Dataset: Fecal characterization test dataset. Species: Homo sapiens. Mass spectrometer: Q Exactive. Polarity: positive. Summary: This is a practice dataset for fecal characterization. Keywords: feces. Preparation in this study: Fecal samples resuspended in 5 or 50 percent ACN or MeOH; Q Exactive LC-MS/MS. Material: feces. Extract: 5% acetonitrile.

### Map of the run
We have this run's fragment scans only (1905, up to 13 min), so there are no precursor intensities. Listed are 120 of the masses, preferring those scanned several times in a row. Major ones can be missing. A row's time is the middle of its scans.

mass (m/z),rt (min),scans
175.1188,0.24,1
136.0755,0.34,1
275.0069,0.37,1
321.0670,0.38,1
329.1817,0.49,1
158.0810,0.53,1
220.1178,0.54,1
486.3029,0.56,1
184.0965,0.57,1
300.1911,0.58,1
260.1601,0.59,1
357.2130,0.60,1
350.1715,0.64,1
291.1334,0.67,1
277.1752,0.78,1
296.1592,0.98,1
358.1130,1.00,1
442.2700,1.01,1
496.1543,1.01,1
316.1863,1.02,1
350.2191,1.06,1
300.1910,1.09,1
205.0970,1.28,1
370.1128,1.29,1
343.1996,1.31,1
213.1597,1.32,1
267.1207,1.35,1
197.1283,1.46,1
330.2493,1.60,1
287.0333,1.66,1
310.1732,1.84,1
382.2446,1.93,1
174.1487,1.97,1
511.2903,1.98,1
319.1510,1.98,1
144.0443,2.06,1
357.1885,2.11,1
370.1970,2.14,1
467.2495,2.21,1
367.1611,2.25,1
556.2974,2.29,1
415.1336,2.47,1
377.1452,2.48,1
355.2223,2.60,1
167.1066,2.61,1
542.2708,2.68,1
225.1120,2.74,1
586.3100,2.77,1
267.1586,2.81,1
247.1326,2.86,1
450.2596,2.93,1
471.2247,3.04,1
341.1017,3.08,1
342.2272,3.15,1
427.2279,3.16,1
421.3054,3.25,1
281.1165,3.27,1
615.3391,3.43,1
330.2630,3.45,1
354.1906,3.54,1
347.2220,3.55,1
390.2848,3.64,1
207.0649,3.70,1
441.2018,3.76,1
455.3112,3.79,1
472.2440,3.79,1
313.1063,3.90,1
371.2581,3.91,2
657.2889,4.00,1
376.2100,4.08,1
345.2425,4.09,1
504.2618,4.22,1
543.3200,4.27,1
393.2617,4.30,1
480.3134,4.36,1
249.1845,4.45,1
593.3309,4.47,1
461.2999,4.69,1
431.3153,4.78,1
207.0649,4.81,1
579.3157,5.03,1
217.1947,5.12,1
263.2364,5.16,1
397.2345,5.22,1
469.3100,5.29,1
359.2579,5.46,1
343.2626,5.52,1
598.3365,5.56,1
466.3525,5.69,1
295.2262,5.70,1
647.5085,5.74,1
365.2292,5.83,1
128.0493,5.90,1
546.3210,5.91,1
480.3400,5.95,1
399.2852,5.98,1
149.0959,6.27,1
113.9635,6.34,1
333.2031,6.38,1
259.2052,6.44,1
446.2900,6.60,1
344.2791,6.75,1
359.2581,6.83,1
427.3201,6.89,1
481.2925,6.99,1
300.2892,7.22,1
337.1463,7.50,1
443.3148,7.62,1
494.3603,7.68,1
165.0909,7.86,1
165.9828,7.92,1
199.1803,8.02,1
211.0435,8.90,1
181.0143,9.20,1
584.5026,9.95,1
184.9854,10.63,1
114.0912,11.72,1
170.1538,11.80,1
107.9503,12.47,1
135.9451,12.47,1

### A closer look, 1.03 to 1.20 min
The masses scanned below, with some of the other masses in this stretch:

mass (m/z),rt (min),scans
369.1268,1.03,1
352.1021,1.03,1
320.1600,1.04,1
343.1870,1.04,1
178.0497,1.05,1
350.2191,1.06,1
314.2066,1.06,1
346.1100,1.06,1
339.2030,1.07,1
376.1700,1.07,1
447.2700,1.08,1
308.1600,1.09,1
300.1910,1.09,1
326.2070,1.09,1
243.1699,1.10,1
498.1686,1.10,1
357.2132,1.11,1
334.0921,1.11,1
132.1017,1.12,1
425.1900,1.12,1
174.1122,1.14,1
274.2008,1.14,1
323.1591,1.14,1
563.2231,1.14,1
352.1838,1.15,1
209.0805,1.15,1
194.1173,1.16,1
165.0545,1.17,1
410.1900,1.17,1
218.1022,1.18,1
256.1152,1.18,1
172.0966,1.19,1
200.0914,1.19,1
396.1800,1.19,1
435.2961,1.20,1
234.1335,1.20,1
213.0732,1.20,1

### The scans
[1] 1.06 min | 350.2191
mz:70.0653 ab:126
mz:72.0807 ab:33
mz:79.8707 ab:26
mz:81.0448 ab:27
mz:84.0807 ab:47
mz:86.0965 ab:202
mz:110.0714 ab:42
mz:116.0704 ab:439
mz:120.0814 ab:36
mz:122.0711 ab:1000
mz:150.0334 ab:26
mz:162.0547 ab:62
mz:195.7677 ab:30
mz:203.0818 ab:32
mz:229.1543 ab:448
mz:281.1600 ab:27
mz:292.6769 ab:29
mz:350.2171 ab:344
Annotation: By mass alone: 122.0711 C6H8N3+, 116.0704 C5H10NO2+, 86.0965 C5H12N+, 70.0653 C4H8N+.

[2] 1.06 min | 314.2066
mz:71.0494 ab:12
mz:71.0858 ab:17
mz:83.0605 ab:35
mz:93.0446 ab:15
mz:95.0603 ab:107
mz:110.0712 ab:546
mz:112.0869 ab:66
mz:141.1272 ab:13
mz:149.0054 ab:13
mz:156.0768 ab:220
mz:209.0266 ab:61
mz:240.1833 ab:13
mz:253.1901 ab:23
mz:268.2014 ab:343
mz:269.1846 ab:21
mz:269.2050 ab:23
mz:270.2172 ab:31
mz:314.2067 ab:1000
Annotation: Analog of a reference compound (CCCCCC(CC)NC(Cc1cnc[nH]1)C(=O)O); mass difference +46.0055, +CH2O2. Likely C15H27N3O4, observed as [M+H]+.
Annotated peaks:
- 314.2067 C15H28N3O4+ precursor
- 270.2172 C14H28N3O2+ loss of CO2
- 268.2014 C14H26N3O2+ loss of CH2O2
- 156.0768 C6H10N3O2+ loss of C9H18O2
- 112.0869 C5H10N3+
- 110.0712 C5H8N3+
- 95.0603 C5H7N2+
- 93.0446 C5H5N2+
- 83.0605 C4H7N2+
- 71.0858 C5H11+

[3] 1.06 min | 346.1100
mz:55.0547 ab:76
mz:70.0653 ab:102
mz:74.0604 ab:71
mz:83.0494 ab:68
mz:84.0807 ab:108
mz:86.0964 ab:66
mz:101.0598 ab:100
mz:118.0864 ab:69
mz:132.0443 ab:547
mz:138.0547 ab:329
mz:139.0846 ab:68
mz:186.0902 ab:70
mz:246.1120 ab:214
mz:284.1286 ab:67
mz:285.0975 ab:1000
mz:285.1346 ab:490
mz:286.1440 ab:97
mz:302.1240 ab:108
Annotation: By mass alone: 138.0547 C7H8NO2+, 118.0864 C5H12NO2+, 101.0598 C5H9O2+, 86.0964 C5H12N+, 84.0807 C5H10N+, 83.0494 C5H7O+, 74.0604 C3H8NO+, 70.0653 C4H8N+, 55.0547 C4H7+.

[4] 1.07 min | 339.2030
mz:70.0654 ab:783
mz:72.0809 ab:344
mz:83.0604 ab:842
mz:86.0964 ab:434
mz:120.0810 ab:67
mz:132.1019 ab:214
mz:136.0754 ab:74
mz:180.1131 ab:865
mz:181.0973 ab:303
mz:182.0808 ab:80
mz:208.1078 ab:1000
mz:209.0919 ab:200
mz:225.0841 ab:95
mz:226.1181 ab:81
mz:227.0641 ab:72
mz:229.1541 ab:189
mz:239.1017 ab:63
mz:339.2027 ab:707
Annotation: By mass alone: 136.0754 C8H10NO+, 132.1019 C6H14NO2+, 120.0810 C8H10N+, 86.0964 C5H12N+, 83.0604 C4H7N2+, 72.0809 C4H10N+, 70.0654 C4H8N+.

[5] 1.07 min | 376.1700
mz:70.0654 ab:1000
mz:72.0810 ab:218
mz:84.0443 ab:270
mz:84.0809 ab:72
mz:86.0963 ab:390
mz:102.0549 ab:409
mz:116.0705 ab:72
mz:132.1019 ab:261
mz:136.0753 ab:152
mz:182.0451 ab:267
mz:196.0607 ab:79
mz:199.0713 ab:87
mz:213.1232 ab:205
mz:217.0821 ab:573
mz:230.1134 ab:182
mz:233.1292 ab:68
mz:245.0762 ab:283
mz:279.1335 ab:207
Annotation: C15H26N3O8+; most likely C15H25N3O8 as [M+H]+. No structure assigned. Estimated probability 0.95.
Structure candidates for C15H25N3O8 [M+H]+, most likely first:
- Asp-Glu-Ile, CCC(C)C(NC(=O)C(CCC(=O)O)NC(=O)C(N)CC(=O)O)C(=O)O (0.09)
- Asp-Glu-Leu, CC(C)CC(NC(=O)C(CCC(=O)O)NC(=O)C(N)CC(=O)O)C(=O)O (0.08)
- something else (0.83)
Annotated peaks:
- 279.1335 C14H19N2O4+
- 245.0762 C9H13N2O6+ loss of C6H13NO2
- 233.1292 C13H17N2O2+
- 230.1134 C9H16N3O4+ loss of C6H10O4
- 217.0821 C8H13N2O5+ loss of C7H13NO3
- 213.1232 C10H17N2O3+ loss of C5H9NO5
- 199.0713 C8H11N2O4+ loss of C7H15NO4
- 196.0607 C9H10NO4+ loss of C6H16N2O4
- 182.0451 C8H8NO4+ loss of C7H18N2O4
- 136.0753 C8H10NO+
- 132.1019 C6H14NO2+
- 116.0705 C5H10NO2+
- 102.0549 C4H8NO2+
- 86.0963 C5H12N+
- 84.0809 C5H10N+
- 84.0443 C4H6NO+
- 72.0810 C4H10N+
- 70.0654 C4H8N+

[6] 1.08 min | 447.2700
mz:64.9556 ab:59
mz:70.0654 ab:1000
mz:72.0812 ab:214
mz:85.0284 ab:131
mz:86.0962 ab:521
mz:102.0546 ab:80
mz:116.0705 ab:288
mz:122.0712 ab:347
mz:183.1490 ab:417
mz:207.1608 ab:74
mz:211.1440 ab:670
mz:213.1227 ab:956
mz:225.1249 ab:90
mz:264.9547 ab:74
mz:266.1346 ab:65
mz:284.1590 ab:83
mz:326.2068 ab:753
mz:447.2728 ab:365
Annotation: By mass alone: 122.0712 C6H8N3+, 116.0705 C5H10NO2+, 102.0546 C4H8NO2+, 86.0962 C5H12N+, 85.0284 C4H5O2+, 72.0812 C4H10N+, 70.0654 C4H8N+.

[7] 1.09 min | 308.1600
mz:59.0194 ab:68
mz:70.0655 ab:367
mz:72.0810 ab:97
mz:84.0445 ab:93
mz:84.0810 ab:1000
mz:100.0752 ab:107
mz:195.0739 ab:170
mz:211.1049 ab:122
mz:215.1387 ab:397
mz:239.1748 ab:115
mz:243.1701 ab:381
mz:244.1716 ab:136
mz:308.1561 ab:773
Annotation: Tentative composition C15H22N3O4+. Estimated probability 0.55.
Annotated peaks:
- 215.1387 C10H19N2O3+ loss of C5H3NO
- 100.0752 C5H10NO+
- 84.0810 C5H10N+
- 84.0445 C4H6NO+
- 72.0810 C4H10N+
- 70.0655 C4H8N+

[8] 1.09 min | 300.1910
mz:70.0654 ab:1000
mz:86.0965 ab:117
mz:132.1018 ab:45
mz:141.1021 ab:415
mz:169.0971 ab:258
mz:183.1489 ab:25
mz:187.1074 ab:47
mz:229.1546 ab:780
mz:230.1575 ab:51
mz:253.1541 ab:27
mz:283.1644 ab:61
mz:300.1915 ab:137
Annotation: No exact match. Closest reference: diprotin A, CCC(C)C(N)C(=O)N1CCCC1C(=O)NC(C(=O)O)C(C)CC ([M+H]+ 342.2387), shifted by -42.0470 (-C3H6). So [M+H]+ of C14H25N3O4.
Annotated peaks:
- 300.1915 C14H26N3O4+ precursor
- 229.1546 C11H21N2O3+ loss of C3H5NO
- 187.1074 C8H15N2O3+ loss of C6H11NO
- 183.1489 C10H19N2O+ loss of C4H7NO3
- 169.0971 C8H13N2O2+ loss of C6H13NO2
- 141.1021 C7H13N2O+ loss of C7H13NO3
- 132.1018 C6H14NO2+ loss of C8H12N2O2
- 86.0965 C5H12N+
- 70.0654 C4H8N+

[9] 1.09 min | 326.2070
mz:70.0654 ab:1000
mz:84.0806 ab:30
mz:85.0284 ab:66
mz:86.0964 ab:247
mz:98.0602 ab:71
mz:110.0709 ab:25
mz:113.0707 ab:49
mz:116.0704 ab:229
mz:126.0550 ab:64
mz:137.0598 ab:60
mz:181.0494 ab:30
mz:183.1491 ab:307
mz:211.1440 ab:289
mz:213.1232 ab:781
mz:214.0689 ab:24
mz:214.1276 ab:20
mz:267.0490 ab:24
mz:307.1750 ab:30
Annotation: C16H28N3O4+; most likely C16H27N3O4 as [M+H]+. No structure assigned. Estimated probability 0.99. Likely class: Polypeptides.
Structure candidates for C16H27N3O4 [M+H]+, most likely first:
- Ile-Pro-Pro, CCC(C)C(N)C(=O)N1CCCC1C(=O)N1CCCC1C(=O)O (0.56)
- Leu-Pro-Pro, CC(C)CC(N)C(=O)N1CCCC1C(=O)N1CCCC1C(=O)O (0.13)
- something else (0.31)
Annotated peaks:
- 213.1232 C10H17N2O3+ loss of C6H11NO
- 211.1440 C11H19N2O2+ loss of C5H9NO2
- 183.1491 C10H19N2O+ loss of C6H9NO3
- 137.0598 C8H9O2+ loss of C8H19N3O2
- 126.0550 C6H8NO2+
- 116.0704 C5H10NO2+
- 113.0707 C5H9N2O+
- 98.0602 C5H8NO+
- 86.0964 C5H12N+
- 85.0284 C4H5O2+
- 70.0654 C4H8N+

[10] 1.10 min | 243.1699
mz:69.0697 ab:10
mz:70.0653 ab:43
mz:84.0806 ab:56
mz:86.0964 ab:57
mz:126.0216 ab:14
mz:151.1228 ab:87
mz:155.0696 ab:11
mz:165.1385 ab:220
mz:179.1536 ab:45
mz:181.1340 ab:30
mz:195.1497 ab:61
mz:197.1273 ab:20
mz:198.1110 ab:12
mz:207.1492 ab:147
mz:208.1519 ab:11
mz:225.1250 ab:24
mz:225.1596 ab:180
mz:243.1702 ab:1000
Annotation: The ion is C12H23N2O3+. Estimated probability 0.99.
Annotated peaks:
- 243.1702 C12H23N2O3+ precursor
- 225.1596 C12H21N2O2+ loss of H2O
- 207.1492 C12H19N2O+ loss of 2 H2O
- 195.1497 C11H19N2O+ loss of CH4O2
- 181.1340 C10H17N2O+ loss of C2H6O2
- 179.1536 C11H19N2+ loss of CH2O2 + H2O
- 165.1385 C10H17N2+ loss of C2H6O3
- 155.0696 C8H11O3+ loss of C4H12N2
- 151.1228 C9H15N2+ loss of C3H8O3
- 86.0964 C5H12N+ loss of C7H11NO3
- 84.0806 C5H10N+ loss of C7H13NO3
- 70.0653 C4H8N+ loss of C8H15NO3
- 69.0697 C5H9+ loss of C7H14N2O3

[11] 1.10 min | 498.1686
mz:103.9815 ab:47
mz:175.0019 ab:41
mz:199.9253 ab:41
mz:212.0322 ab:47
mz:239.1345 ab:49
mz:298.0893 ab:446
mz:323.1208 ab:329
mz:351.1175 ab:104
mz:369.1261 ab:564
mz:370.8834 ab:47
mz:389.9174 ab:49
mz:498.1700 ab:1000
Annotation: [M+Na]+ of C19H29N3O11; probably (anNAM)-Ae, CC(=O)NC1C2OCC(O2)C(O)C1OC(C)C(=O)NC(C)C(=O)NC(CCC(=O)O)C(=O)O or a near isomer. This scan alone may not settle the call. Estimated probability 0.79.
Annotated peaks:
- 498.1700 C19H29N3NaO11+ precursor
- 369.1261 C14H22N2NaO8+ loss of C5H7NO3
- 351.1175 C16H19N2O7+
- 323.1208 C13H20N2NaO6+ loss of C6H9NO5
- 298.0893 C11H17NNaO7+
- 212.0322 C10H7NNaO3+

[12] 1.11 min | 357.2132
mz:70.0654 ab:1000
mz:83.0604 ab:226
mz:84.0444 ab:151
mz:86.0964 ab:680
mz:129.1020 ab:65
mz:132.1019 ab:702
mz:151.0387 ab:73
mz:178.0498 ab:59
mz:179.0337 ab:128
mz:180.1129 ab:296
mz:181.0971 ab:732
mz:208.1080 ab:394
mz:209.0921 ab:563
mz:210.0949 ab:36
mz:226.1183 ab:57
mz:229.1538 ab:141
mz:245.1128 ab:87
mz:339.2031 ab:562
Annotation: C16H29N4O5+; most likely C16H28N4O5 as [M+H]+. No structure assigned. Estimated probability 1.00.
Annotated peaks:
- 339.2031 C16H27N4O4+ loss of H2O
- 245.1128 C10H17N2O5+ loss of C6H12N2
- 229.1538 C11H21N2O3+ loss of C5H8N2O2
- 226.1183 C10H16N3O3+ loss of C6H13NO2
- 209.0921 C10H13N2O3+ loss of C6H16N2O2
- 208.1080 C10H14N3O2+ loss of C6H15NO3
- 181.0971 C9H13N2O2+ loss of C7H16N2O3
- 180.1129 C9H14N3O+ loss of C7H15NO4
- 179.0337 C9H7O4+
- 178.0498 C9H8NO3+
- 151.0387 C8H7O3+
- 132.1019 C6H14NO2+
- 129.1020 C6H13N2O+
- 86.0964 C5H12N+
- 84.0444 C4H6NO+
- 83.0604 C4H7N2+
- 70.0654 C4H8N+

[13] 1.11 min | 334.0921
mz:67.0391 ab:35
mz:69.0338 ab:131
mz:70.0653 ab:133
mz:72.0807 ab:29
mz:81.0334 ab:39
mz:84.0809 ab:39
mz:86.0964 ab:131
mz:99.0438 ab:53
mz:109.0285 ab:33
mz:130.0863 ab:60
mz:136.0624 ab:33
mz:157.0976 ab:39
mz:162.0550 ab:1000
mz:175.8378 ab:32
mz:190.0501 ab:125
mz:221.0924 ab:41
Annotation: The ion is C16H16NO7+. Another ion of the same compound would help confirm this. Estimated probability 0.93.
Annotated peaks:
- 190.0501 C10H8NO3+ loss of C6H8O4
- 162.0550 C9H8NO2+ loss of C7H8O5
- 99.0438 C5H7O2+
- 70.0653 C4H8N+
- 69.0338 C4H5O+

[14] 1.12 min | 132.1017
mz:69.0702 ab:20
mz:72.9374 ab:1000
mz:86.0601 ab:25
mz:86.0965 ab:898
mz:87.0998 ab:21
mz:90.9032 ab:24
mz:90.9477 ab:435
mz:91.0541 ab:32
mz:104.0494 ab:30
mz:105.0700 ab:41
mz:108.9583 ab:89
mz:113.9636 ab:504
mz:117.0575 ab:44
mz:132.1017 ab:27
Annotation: The ion is C6H14NO2+. Much of the strong signal is not assigned to this ion.

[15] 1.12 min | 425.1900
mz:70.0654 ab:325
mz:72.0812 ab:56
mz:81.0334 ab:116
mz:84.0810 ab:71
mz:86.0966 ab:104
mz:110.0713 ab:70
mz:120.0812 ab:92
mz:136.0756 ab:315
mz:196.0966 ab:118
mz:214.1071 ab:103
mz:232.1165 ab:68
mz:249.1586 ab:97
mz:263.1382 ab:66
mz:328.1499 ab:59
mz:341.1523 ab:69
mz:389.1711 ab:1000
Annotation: C20H29N2O8+; most likely C20H28N2O8 as [M+H]+. No structure assigned. This scan alone may not settle the call. Estimated probability 0.83.
Structure candidates for C20H28N2O8 [M+H]+, most likely first:
- O=C(O)C(Cc1ccccc1)NC(=O)C1CCCN1CC(=O)C(O)C(O)C(O)CO (in silico) (0.08)
- O=C(O)C(Cc1ccccc1)NC(=O)C1CCCN1CC1(O)OC(CO)C(O)C1O (in silico) (0.07)
- something else (0.85)
Annotated peaks:
- 389.1711 C20H25N2O6+ loss of 2 H2O
- 263.1382 C14H19N2O3+ loss of C6H10O5
- 214.1071 C10H16NO4+
- 196.0966 C10H14NO3+
- 136.0756 C8H10NO+
- 120.0812 C8H10N+
- 86.0966 C5H12N+
- 84.0810 C5H10N+
- 81.0334 C5H5O+
- 72.0812 C4H10N+
- 70.0654 C4H8N+

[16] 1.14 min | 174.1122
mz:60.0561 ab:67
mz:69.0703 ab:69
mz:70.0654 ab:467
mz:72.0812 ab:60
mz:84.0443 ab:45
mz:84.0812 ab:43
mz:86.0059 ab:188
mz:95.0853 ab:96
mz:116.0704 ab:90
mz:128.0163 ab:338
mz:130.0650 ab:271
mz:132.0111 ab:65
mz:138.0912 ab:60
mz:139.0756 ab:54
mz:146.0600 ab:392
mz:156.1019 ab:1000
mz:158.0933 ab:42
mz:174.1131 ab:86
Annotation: C8H16NO3+; most likely C8H15NO3 as [M+H]+. No structure assigned. Estimated probability 0.86.
Structure candidates for C8H15NO3 [M+H]+, most likely first:
- swainsonine, OC1CN2CCCC(O)C2C1O (0.23)
- 4-(hydroxymethyl)-8-azabicyclo[3.2.1]octane-2,3-diol, OCC1C2CCC(N2)C(O)C1O (0.15)
- 1-(hydroxymethyl)-2,3,5,6,7,8-hexahydropyrrolizine-1,2-diol, OCC1(O)C(O)CN2CCCC21 (0.07)
- something else (0.55)
Annotated peaks:
- 174.1131 C8H16NO3+ precursor
- 156.1019 C8H14NO2+ loss of H2O
- 139.0756 C8H11O2+ loss of H2O + NH3
- 138.0912 C8H12NO+ loss of 2 H2O
- 116.0704 C5H10NO2+ loss of C3H6O
- 95.0853 C7H11+ loss of CH5NO3
- 84.0812 C5H10N+ loss of C3H6O3
- 84.0443 C4H6NO+ loss of C4H10O2
- 72.0812 C4H10N+ loss of C4H6O3
- 70.0654 C4H8N+ loss of C4H8O3
- 69.0703 C5H9+ loss of C3H7NO3

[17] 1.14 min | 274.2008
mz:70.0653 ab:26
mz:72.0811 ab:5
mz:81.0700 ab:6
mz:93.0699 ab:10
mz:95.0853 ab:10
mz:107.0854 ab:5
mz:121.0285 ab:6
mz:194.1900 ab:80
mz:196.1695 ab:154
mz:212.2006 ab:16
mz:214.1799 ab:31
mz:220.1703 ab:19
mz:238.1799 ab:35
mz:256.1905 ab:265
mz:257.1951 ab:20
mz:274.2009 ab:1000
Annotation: C14H28NO4+; most likely C14H27NO4 as [M+H]+. No structure assigned. Estimated probability 0.93.
Annotated peaks:
- 274.2009 C14H28NO4+ precursor
- 256.1905 C14H26NO3+ loss of H2O
- 238.1799 C14H24NO2+ loss of 2 H2O
- 220.1703 C14H22NO+ loss of 3 H2O
- 214.1799 C12H24NO2+ loss of C2H4O2
- 212.2006 C13H26NO+ loss of CH2O3
- 196.1695 C12H22NO+ loss of C2H6O3
- 194.1900 C13H24N+ loss of CH4O4
- 70.0653 C4H8N+

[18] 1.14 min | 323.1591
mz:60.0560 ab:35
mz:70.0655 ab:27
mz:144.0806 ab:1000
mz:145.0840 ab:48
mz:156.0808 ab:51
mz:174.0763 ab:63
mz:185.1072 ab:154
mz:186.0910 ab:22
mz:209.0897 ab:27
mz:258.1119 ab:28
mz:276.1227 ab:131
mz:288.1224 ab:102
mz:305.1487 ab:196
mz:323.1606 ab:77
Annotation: C16H23N2O5+; most likely C16H22N2O5 as [M+H]+. No structure assigned. Estimated probability 0.98.
Structure candidates for C16H22N2O5 [M+H]+, most likely first:
- OCC1OC(O)C(NCCc2c[nH]c3ccccc23)C(O)C1O (in silico) (0.07)
- NCCc1cn(C2OC(CO)C(O)C(O)C2O)c2ccccc12 (0.06)
- OCC1OC(NCCc2c[nH]c3ccccc23)C(O)C(O)C1O (in silico) (0.03)
- something else (0.84)
Annotated peaks:
- 323.1606 C16H23N2O5+ precursor
- 305.1487 C16H21N2O4+ loss of H2O
- 288.1224 C16H18NO4+ loss of H2O + NH3
- 276.1227 C15H18NO4+ loss of CH5NO
- 185.1072 C12H13N2+ loss of C4H10O5
- 174.0763 C7H12NO4+ loss of C9H11NO
- 156.0808 C11H10N+ loss of C5H13NO5
- 144.0806 C10H10N+ loss of C6H13NO5

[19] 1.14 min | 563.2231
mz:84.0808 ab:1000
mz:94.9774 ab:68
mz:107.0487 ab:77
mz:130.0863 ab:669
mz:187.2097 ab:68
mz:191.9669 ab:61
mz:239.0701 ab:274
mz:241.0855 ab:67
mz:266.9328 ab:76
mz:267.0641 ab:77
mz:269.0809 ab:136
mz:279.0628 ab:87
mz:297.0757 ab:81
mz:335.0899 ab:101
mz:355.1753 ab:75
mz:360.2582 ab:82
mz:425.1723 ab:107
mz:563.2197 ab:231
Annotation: Tentative composition C27H35N2O11+. Estimated probability 0.72.
Annotated peaks:
- 563.2197 C27H35N2O11+ precursor
- 355.1753 C18H27O7+
- 297.0757 C17H13O5+
- 269.0809 C16H13O4+
- 241.0855 C15H13O3+
- 239.0701 C15H11O3+
- 130.0863 C6H12NO2+
- 107.0487 C7H7O+
- 84.0808 C5H10N+

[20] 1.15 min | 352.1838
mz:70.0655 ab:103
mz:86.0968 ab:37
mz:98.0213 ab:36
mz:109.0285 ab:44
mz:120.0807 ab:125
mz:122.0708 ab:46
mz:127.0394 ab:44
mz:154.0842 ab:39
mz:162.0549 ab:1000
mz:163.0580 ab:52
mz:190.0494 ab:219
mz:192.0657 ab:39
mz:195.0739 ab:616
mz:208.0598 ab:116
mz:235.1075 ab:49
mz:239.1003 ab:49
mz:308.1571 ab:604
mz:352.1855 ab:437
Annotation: C15H27N3NaO5+; most likely C15H27N3O5 as [M+Na]+. No structure assigned. Estimated probability 0.96.
Annotated peaks:
- 352.1855 C15H27N3NaO5+ precursor
- 308.1571 C13H23N3NaO4+ loss of C2H4O
- 239.1003 C9H16N2NaO4+ loss of C6H11NO
- 235.1075 C12H15N2O3+
- 195.0739 C7H12N2NaO3+ loss of C8H15NO2
- 190.0494 C10H8NO3+
- 162.0549 C9H8NO2+
- 127.0394 C6H7O3+
- 122.0708 C6H8N3+
- 120.0807 C8H10N+
- 109.0285 C6H5O2+
- 70.0655 C4H8N+

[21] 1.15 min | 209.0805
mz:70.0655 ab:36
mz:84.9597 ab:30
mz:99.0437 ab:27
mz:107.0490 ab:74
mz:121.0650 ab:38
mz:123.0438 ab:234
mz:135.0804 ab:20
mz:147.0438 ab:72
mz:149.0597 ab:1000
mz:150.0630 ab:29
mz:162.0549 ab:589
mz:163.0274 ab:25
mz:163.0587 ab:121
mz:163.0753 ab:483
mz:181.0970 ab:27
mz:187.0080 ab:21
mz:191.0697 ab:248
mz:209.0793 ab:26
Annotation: C11H13O4+; most likely C11H12O4 as [M+H]+. No structure assigned. Estimated probability 0.70.
Structure candidates for C11H12O4 [M+H]+, most likely first:
- 5-(3,4-Dihydroxybenzyl)-4,5-dihydrofuran-2(3H)-one, O=C1CCC(Cc2ccc(O)c(O)c2)O1 (0.24)
- 5-(3',5'-dihydroxyphenyl)-gamma-valerolactone, O=C1CCC(Cc2cc(O)cc(O)c2)O1 (0.08)
- something else (0.68)
Annotated peaks:
- 209.0793 C11H13O4+ precursor
- 191.0697 C11H11O3+ loss of H2O
- 163.0753 C10H11O2+ loss of CH2O2
- 149.0597 C9H9O2+ loss of C2H4O2
- 147.0438 C9H7O2+ loss of C2H6O2
- 123.0438 C7H7O2+ loss of C4H6O2
- 107.0490 C7H7O+ loss of C4H6O3

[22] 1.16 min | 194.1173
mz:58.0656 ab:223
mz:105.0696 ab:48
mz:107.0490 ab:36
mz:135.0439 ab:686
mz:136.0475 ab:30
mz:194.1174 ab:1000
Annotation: [M]+ of C11H16NO2; a weak lead is (4-carboxyphenyl)methyl-trimethylazanium, C[N+](C)(C)Cc1ccc(C(=O)O)cc1 or something close to it. Estimated probability 0.52.
Structure candidates for C11H16NO2 [M]+, most likely first:
- (4-carboxyphenyl)methyl-trimethylazanium, C[N+](C)(C)Cc1ccc(C(=O)O)cc1 (0.35)
- (3-carboxyphenyl)methyl-trimethylazanium, C[N+](C)(C)Cc1cccc(C(=O)O)c1 (0.06)
- something else (0.59)
Annotated peaks:
- 194.1174 C11H16NO2+ precursor
- 135.0439 C8H7O2+ loss of C3H9N
- 107.0490 C7H7O+ loss of C4H9NO
- 105.0696 C8H9+ loss of C3H7NO2
- 58.0656 C3H8N+ loss of C8H8O2

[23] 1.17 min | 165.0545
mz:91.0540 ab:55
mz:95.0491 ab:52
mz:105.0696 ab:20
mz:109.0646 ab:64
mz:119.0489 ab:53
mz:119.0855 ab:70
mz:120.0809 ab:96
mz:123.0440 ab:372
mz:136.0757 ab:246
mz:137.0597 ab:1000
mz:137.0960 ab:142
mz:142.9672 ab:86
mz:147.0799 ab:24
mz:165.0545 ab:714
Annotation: The ion is C9H9O3+. Estimated probability 0.99.
Annotated peaks:
- 165.0545 C9H9O3+ precursor
- 137.0597 C8H9O2+ loss of CO
- 123.0440 C7H7O2+ loss of C2H2O
- 119.0489 C8H7O+ loss of CH2O2
- 109.0646 C7H9O+ loss of C2O2
- 95.0491 C6H7O+ loss of C3H2O2
- 91.0540 C7H7+ loss of C2H2O3

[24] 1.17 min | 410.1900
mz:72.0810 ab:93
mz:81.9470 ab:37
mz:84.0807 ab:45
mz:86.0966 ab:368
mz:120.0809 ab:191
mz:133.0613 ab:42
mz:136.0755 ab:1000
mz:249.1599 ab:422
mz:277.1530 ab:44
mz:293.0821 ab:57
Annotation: C19H28N3O7+; most likely C19H27N3O7 as [M+H]+. No structure assigned. Estimated probability 0.96. Likely class: Polypeptides.
Structure candidates for C19H27N3O7 [M+H]+, most likely first:
- Leu-Tyr-Asp, CC(C)CC(N)C(=O)NC(Cc1ccc(O)cc1)C(=O)NC(CC(=O)O)C(=O)O (0.13)
- Tyr-Leu-Asp, CC(C)CC(NC(=O)C(N)Cc1ccc(O)cc1)C(=O)NC(CC(=O)O)C(=O)O (0.04)
- something else (0.83)
Annotated peaks:
- 249.1599 C14H21N2O2+ loss of C5H7NO5
- 136.0755 C8H10NO+
- 133.0613 C4H9N2O3+
- 120.0809 C8H10N+
- 86.0966 C5H12N+
- 84.0807 C5H10N+
- 72.0810 C4H10N+

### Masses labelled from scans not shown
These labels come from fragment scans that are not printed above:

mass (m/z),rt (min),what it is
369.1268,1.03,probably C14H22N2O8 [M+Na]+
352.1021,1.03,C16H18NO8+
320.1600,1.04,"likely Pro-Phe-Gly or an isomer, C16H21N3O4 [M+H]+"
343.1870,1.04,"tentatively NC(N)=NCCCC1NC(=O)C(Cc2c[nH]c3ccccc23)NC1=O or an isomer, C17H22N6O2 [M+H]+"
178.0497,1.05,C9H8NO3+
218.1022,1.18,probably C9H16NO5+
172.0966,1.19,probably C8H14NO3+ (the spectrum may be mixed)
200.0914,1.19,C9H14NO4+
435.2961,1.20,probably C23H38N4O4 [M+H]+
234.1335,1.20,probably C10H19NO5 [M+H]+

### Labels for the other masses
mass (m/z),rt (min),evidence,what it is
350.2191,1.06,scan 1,no label
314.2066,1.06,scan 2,probably C15H27N3O4 [M+H]+
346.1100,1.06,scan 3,no label
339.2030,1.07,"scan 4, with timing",probably [M+H-H2O]+ of the molecule that gives 357.2132 (C16H28N4O5)
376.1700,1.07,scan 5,probably C15H25N3O8 [M+H]+
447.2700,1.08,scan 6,no label
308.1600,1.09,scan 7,tentatively C15H22N3O4+
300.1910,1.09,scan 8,probably C14H25N3O4 [M+H]+
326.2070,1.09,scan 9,probably C16H27N3O4 [M+H]+
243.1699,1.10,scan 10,C12H23N2O3+
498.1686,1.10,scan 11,"likely (anNAM)-Ae or an isomer, C19H29N3O11 [M+Na]+"
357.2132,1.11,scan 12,probably C16H28N4O5 [M+H]+
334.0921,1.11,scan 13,probably C16H16NO7+
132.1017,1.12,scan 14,probably C6H14NO2+ (the spectrum may be mixed)
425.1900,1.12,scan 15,probably C20H28N2O8 [M+H]+
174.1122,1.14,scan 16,probably C8H15NO3 [M+H]+
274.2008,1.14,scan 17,probably C14H27NO4 [M+H]+
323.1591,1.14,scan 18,probably C16H22N2O5 [M+H]+
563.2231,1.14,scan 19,tentatively C27H35N2O11+
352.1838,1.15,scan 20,probably C15H27N3O5 [M+Na]+
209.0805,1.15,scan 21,probably C11H12O4 [M+H]+
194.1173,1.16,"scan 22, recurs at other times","tentatively (4-carboxyphenyl)methyl-trimethylazanium or an isomer, C11H16NO2 [M]+, usually a lab contaminant (perhaps background, or a peak's tail)"
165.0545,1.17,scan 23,C9H9O3+
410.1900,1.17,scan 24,probably C19H27N3O7 [M+H]+
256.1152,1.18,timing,probably [M+Na]+ of the molecule that gives 234.1335 (C10H19NO5)
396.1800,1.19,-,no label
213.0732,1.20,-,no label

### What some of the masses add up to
- At 1.11 min, 2 masses probably come from one molecule, C16H28N4O5: 357.2132 [M+H]+ and 339.2030 [M+H-H2O]+.
- At 1.20 min, 2 masses probably come from one molecule, C10H19NO5: 234.1335 [M+H]+ and 256.1152 [M+Na]+.